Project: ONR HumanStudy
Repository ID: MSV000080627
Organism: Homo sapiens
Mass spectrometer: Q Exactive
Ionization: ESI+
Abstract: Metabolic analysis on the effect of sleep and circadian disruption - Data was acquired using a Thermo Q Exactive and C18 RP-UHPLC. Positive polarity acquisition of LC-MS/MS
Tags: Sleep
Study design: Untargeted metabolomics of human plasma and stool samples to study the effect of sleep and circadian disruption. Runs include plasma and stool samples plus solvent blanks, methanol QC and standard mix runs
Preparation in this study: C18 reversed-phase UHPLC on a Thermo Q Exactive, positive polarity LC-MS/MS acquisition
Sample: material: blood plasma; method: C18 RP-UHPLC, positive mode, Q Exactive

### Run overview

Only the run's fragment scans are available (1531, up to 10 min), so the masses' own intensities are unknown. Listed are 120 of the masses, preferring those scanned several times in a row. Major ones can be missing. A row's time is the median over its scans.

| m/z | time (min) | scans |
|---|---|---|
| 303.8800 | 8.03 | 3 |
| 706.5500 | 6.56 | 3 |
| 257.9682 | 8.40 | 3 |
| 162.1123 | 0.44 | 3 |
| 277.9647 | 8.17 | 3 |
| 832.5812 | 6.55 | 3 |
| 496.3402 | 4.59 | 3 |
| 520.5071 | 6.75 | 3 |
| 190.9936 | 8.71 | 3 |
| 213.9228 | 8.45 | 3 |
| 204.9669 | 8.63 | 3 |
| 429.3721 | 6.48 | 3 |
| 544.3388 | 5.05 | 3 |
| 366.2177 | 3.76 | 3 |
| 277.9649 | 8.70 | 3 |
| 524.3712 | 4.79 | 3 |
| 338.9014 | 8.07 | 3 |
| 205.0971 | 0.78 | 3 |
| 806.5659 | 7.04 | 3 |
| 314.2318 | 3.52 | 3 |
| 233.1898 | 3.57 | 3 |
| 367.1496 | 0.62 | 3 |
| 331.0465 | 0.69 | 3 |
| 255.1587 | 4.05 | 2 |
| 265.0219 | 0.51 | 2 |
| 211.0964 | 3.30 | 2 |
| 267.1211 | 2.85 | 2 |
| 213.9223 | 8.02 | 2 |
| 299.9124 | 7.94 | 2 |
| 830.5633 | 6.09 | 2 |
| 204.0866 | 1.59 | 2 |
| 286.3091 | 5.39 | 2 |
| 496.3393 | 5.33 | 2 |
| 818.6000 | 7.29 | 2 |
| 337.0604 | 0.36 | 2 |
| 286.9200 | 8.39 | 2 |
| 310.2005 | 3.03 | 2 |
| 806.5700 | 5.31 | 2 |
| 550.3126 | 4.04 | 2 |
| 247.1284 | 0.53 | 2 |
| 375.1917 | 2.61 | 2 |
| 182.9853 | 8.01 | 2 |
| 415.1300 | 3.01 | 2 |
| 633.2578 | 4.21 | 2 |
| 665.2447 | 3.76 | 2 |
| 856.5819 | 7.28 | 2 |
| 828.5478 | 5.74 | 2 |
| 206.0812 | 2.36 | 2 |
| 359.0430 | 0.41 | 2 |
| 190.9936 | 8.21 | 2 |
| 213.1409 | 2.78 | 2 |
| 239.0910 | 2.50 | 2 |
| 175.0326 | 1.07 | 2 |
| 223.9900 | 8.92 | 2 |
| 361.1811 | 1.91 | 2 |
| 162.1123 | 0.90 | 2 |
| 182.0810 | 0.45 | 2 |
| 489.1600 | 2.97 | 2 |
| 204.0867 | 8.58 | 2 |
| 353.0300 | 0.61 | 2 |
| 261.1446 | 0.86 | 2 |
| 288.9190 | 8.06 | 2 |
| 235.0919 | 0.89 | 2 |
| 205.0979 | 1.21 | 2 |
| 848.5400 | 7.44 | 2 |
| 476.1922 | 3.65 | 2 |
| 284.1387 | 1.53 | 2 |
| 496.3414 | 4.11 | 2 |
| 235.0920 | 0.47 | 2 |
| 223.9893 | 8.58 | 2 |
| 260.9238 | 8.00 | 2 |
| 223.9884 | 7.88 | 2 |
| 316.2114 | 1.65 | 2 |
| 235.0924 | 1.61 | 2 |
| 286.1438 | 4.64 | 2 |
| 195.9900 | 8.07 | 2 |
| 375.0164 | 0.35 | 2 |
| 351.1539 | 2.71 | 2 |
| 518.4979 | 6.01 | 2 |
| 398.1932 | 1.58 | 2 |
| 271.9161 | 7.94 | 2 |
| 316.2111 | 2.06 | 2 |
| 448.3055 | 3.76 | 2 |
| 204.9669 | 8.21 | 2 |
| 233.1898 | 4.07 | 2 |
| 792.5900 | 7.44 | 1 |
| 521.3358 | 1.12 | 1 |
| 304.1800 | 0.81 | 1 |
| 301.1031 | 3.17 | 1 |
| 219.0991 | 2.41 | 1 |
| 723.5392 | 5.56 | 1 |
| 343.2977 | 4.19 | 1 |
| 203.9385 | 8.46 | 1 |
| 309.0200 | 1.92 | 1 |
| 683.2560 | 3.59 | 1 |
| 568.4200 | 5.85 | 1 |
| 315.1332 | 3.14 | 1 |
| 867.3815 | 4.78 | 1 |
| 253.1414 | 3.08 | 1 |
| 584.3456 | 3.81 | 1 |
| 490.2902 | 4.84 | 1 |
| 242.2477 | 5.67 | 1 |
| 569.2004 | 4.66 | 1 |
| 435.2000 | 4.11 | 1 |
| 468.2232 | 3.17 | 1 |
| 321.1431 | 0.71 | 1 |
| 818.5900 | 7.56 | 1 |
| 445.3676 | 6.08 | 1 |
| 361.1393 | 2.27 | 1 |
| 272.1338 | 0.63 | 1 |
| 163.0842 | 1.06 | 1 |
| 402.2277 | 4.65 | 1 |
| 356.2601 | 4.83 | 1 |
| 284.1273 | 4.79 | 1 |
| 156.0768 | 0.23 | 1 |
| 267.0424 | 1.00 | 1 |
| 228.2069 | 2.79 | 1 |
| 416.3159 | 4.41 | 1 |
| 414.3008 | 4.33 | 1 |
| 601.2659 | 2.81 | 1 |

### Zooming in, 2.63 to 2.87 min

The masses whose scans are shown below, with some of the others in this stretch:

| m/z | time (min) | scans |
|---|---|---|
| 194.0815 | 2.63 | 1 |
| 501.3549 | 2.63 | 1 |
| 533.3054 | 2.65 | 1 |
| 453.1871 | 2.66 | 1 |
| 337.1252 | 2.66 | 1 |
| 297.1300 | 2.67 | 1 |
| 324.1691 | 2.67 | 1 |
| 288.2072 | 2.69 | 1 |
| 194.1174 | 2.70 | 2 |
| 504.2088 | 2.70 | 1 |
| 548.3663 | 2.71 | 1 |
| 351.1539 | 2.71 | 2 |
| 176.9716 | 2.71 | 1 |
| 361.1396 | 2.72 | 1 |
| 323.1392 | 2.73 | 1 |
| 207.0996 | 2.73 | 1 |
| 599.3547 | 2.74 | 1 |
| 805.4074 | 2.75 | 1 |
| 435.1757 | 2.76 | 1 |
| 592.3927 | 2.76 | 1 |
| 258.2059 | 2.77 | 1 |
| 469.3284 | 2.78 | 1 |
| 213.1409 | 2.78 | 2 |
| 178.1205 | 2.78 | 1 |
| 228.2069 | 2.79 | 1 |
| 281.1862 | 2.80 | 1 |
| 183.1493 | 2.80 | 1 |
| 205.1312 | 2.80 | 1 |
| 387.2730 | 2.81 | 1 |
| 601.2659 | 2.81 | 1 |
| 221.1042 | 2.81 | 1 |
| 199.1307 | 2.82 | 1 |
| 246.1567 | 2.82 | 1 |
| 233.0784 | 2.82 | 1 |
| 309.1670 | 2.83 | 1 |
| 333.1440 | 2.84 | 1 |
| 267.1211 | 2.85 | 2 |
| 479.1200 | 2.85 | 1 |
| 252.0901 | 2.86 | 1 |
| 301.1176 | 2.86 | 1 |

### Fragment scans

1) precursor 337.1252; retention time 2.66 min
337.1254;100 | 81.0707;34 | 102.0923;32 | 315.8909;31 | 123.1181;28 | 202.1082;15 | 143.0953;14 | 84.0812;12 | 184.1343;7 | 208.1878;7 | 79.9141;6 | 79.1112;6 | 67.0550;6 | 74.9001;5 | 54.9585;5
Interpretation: Fragments with one fitting formula: 84.0812 C5H10N+, 81.0707 C6H9+, 67.0550 C5H7+. Often a marker: 84.0812 (lysine or pipecolate immonium); isomers are possible.

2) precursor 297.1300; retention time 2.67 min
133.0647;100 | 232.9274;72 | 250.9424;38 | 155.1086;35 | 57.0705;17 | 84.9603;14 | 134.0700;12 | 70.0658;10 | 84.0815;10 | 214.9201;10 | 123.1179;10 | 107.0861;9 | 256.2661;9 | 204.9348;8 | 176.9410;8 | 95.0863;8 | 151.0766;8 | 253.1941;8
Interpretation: Fragments with one fitting formula: 107.0861 C8H11+, 95.0863 C7H11+, 84.0815 C5H10N+, 70.0658 C4H8N+, 57.0705 C4H9+.

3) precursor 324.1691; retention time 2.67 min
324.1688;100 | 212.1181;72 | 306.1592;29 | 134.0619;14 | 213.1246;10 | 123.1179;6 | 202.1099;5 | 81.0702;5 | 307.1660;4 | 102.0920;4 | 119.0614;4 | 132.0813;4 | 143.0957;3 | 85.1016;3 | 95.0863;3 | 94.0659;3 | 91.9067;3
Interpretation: Neutral losses: H2O to 306.1592. Ion formula probably C19H22N3O2+. Confidence 0.73.

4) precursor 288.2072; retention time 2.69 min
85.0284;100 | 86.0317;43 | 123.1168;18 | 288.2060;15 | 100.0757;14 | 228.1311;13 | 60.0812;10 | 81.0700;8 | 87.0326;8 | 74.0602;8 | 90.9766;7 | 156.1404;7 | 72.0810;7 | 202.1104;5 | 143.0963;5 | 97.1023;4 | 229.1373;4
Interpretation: Fragments with one fitting formula: 123.1168 C9H15+, 85.0284 C4H5O2+, 81.0700 C6H9+, 74.0602 C3H8NO+, 60.0812 C3H10N+. Often a marker: 85.0284 (the acylcarnitine marker); isomers are possible.

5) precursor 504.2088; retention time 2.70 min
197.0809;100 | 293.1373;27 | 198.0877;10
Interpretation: Likely formula C22H30O12 ([M+NH4]+, ion C22H34NO12+). Confidence 0.98.

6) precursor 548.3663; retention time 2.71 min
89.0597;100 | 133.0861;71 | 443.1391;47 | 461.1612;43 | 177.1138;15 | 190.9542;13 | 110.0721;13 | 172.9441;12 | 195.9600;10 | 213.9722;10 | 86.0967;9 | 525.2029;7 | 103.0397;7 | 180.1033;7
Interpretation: Ion formula probably C24H54NO12+. A better scan would help confirm this. Confidence 0.72.
Structure candidates for C24H50O12 [M+NH4]+, most likely first: OCCOCCOCCOCCOCCOCCCCOCCOCCOCCOCCOCCO (in silico), p=0.10; not listed, p=0.90

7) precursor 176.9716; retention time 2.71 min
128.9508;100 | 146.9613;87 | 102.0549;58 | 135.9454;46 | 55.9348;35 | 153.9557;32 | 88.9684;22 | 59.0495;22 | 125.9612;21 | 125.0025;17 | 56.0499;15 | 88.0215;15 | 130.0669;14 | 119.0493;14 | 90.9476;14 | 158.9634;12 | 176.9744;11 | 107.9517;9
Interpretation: Likely inorganic or metal-containing ion. Confidence 0.80.

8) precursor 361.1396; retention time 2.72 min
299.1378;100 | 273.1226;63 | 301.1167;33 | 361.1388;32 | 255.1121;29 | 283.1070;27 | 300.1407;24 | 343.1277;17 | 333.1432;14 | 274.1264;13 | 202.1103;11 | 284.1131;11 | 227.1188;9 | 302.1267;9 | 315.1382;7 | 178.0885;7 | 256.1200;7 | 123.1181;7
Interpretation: Ion formula C18H21N2O6+; adduct and structure open. Confidence 0.97.

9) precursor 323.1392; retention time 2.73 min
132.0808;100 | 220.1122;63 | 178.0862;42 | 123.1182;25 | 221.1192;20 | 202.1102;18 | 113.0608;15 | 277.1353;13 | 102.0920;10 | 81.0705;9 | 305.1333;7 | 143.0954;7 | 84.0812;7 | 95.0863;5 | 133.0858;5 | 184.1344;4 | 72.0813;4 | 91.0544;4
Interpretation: Ion C19H19N2O3+; neutral C19H18N2O3, RDBE 12; structure open.

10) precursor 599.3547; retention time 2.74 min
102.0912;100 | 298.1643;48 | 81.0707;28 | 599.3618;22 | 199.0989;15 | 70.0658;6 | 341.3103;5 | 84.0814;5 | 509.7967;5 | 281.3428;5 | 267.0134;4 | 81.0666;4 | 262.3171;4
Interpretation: Fragments with one fitting formula: 81.0707 C6H9+, 70.0658 C4H8N+.

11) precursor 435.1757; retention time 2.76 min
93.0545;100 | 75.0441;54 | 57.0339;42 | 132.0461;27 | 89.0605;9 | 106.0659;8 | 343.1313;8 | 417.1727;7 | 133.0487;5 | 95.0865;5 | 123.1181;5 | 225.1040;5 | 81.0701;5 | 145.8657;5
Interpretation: Ion formula probably C21H27N2O8+. Confidence 0.63.
Structure candidates for C21H26N2O8 [M+H]+, most likely first: O=C(Nc1ccc(Cc2ccc(NC(=O)OCC(O)CO)cc2)cc1)OCC(O)CO (in silico), p=0.18; not listed, p=0.82

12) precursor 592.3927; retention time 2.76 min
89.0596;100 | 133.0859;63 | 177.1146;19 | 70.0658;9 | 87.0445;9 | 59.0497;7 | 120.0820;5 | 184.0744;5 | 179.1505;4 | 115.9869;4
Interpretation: Likely formula C26H54O13 ([M+NH4]+, ion C26H58NO13+). Confidence 0.81.
Structure candidates for C26H54O13 [M+NH4]+, most likely first: CCOCCOCCOCCOCCOCCOCCOCCOCCOCCOCCOCCOCCO, p=0.16; OCCOCCOCCOCCOCCOCCCCOCCOCCOCCOCCOCCOCCO, p=0.09; not listed, p=0.75

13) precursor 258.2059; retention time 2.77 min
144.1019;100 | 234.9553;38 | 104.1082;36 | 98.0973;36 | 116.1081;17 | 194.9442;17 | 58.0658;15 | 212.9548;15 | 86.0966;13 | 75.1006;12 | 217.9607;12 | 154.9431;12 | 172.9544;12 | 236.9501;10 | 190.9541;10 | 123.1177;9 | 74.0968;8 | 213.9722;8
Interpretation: Ion formula probably C14H28NO3+. This spectrum alone may not be enough to confirm it.

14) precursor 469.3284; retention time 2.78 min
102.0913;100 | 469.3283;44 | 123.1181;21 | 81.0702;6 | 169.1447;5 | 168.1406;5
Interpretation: Ion formula probably C25H45N2O6+. Confidence 0.52.

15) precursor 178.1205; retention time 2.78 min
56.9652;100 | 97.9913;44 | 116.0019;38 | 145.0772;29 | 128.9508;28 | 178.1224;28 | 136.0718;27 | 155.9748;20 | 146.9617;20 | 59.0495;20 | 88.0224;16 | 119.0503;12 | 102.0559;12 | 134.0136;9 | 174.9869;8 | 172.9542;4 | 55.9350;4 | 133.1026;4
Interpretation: Ion formula probably C9H17NNaO+. Another ion of the same compound would help confirm this. Much of the strong signal is not assigned to this ion.

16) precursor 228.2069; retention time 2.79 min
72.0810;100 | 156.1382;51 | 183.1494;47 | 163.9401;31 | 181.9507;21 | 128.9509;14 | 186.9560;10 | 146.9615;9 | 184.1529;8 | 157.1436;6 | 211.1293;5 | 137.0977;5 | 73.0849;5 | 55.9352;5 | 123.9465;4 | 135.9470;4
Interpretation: Neutral losses: C2H7N to 183.1494. Ion formula probably C12H26N3O+. A better scan would help confirm this. Confidence 0.90.

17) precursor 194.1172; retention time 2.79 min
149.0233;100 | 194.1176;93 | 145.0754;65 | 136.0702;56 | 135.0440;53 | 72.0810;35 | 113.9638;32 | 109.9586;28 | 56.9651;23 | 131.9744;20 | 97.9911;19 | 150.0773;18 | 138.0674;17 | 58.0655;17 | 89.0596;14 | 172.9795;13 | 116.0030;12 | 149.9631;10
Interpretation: Neutral losses: C3H9N to 135.0440. Likely formula C11H15NO2 ([M+H]+, ion C11H16NO2+). Much of the strong signal is not assigned to this ion.

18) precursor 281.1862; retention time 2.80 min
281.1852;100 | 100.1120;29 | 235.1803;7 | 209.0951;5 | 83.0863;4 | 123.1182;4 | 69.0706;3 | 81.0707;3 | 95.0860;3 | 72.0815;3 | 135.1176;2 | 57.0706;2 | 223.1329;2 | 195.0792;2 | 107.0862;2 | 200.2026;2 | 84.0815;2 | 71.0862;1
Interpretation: Neutral losses: CH2O2 to 235.1803. Likely formula C15H24N2O3 ([M+H]+, ion C15H25N2O3+). A better scan would help confirm this. Confidence 0.70.

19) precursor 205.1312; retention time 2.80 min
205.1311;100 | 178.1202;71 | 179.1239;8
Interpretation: Ion formula C10H18N2NaO+; adduct and structure open. Confidence 0.94.

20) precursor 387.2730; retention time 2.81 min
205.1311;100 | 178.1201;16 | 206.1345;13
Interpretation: Ion formula C20H36N4NaO2+; adduct and structure open. Confidence 0.98.

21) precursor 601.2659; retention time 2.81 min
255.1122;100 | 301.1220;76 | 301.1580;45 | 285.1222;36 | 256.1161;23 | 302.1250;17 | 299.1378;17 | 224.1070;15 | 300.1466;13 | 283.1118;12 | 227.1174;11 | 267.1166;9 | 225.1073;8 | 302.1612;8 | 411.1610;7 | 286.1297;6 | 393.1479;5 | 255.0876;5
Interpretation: Likely formula C33H36N4O7 ([M+H]+, ion C33H37N4O7+). Confidence 0.97.

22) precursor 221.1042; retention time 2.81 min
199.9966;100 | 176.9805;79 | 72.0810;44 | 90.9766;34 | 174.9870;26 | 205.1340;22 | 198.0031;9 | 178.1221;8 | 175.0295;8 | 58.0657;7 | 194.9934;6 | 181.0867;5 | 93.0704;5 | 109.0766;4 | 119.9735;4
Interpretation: Ion formula probably C10H18KN2O+. Another ion of the same compound would help confirm this. Much of the strong signal is not assigned to this ion.

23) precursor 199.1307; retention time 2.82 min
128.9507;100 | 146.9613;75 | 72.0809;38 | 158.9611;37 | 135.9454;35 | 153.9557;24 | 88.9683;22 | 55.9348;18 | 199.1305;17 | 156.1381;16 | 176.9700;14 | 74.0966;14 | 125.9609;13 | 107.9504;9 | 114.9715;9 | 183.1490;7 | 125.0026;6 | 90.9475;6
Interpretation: Ion formula probably C9H20NaO3+. Another ion of the same compound would help confirm this. Much of the strong signal is not assigned to this ion.

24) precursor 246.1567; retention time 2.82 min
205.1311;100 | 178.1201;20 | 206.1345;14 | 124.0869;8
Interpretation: Ion formula probably C12H21N3NaO+. Another ion of the same compound would help confirm this. Confidence 0.67.

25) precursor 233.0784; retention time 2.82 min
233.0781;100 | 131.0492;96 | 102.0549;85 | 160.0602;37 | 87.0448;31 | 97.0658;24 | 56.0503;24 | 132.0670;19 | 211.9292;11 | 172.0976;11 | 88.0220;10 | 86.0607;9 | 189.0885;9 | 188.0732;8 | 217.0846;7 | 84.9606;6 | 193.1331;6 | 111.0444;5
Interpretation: Ion formula probably C11H14NaO4+. Another ion of the same compound would help confirm this.

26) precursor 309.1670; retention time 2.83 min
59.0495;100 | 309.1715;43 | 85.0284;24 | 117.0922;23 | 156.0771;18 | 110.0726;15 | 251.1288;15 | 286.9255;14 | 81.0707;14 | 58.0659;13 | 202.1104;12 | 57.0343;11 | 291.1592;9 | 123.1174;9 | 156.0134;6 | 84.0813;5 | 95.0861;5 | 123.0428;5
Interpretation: Ion formula probably C15H26NaO5+. This spectrum alone may not be enough to confirm it. Confidence 0.63.

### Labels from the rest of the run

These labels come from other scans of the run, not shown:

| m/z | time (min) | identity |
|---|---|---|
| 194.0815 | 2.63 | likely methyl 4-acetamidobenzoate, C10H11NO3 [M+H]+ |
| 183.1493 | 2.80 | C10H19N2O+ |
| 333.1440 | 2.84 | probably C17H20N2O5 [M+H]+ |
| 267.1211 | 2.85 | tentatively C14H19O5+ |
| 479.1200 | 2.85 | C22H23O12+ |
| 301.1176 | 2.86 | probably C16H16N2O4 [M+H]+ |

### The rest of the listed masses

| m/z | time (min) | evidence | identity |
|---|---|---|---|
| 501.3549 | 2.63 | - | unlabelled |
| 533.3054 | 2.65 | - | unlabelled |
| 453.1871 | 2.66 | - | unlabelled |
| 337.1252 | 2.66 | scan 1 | unlabelled |
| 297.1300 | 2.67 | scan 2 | unlabelled |
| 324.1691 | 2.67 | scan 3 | tentatively C19H22N3O2+ |
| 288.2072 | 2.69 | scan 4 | unlabelled |
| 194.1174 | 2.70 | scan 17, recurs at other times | probably C11H15NO2 [M+H]+ (the spectrum may be mixed) (perhaps background, or a peak's tail) |
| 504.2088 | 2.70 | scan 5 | probably C22H30O12 [M+NH4]+ |
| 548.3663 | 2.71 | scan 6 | tentatively C24H54NO12+ |
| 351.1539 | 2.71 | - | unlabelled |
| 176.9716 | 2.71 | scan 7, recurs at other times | probably an inorganic or metal-containing ion (perhaps background, or a peak's tail) |
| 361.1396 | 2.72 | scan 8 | C18H21N2O6+ |
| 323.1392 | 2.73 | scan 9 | C19H19N2O3+ |
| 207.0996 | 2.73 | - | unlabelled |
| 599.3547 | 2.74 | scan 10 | unlabelled |
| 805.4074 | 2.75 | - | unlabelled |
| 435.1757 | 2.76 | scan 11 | tentatively C21H27N2O8+ |
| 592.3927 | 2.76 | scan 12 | probably C26H54O13 [M+NH4]+ |
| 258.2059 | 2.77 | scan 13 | tentatively C14H28NO3+ |
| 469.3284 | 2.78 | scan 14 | tentatively C25H45N2O6+ |
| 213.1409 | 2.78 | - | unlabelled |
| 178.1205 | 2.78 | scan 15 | tentatively C9H17NNaO+ (the spectrum may be mixed) |
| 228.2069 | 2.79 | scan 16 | tentatively C12H26N3O+ |
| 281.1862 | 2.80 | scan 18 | probably C15H24N2O3 [M+H]+ |
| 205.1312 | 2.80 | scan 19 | C10H18N2NaO+ |
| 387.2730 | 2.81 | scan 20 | C20H36N4NaO2+ |
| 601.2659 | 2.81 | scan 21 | probably C33H36N4O7 [M+H]+ |
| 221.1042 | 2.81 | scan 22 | tentatively C10H18KN2O+ (the spectrum may be mixed) |
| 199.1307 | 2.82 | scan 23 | tentatively C9H20NaO3+ (the spectrum may be mixed) |
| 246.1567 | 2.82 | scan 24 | tentatively C12H21N3NaO+ |
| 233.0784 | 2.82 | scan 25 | tentatively C11H14NaO4+ |
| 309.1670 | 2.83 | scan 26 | tentatively C15H26NaO5+ |
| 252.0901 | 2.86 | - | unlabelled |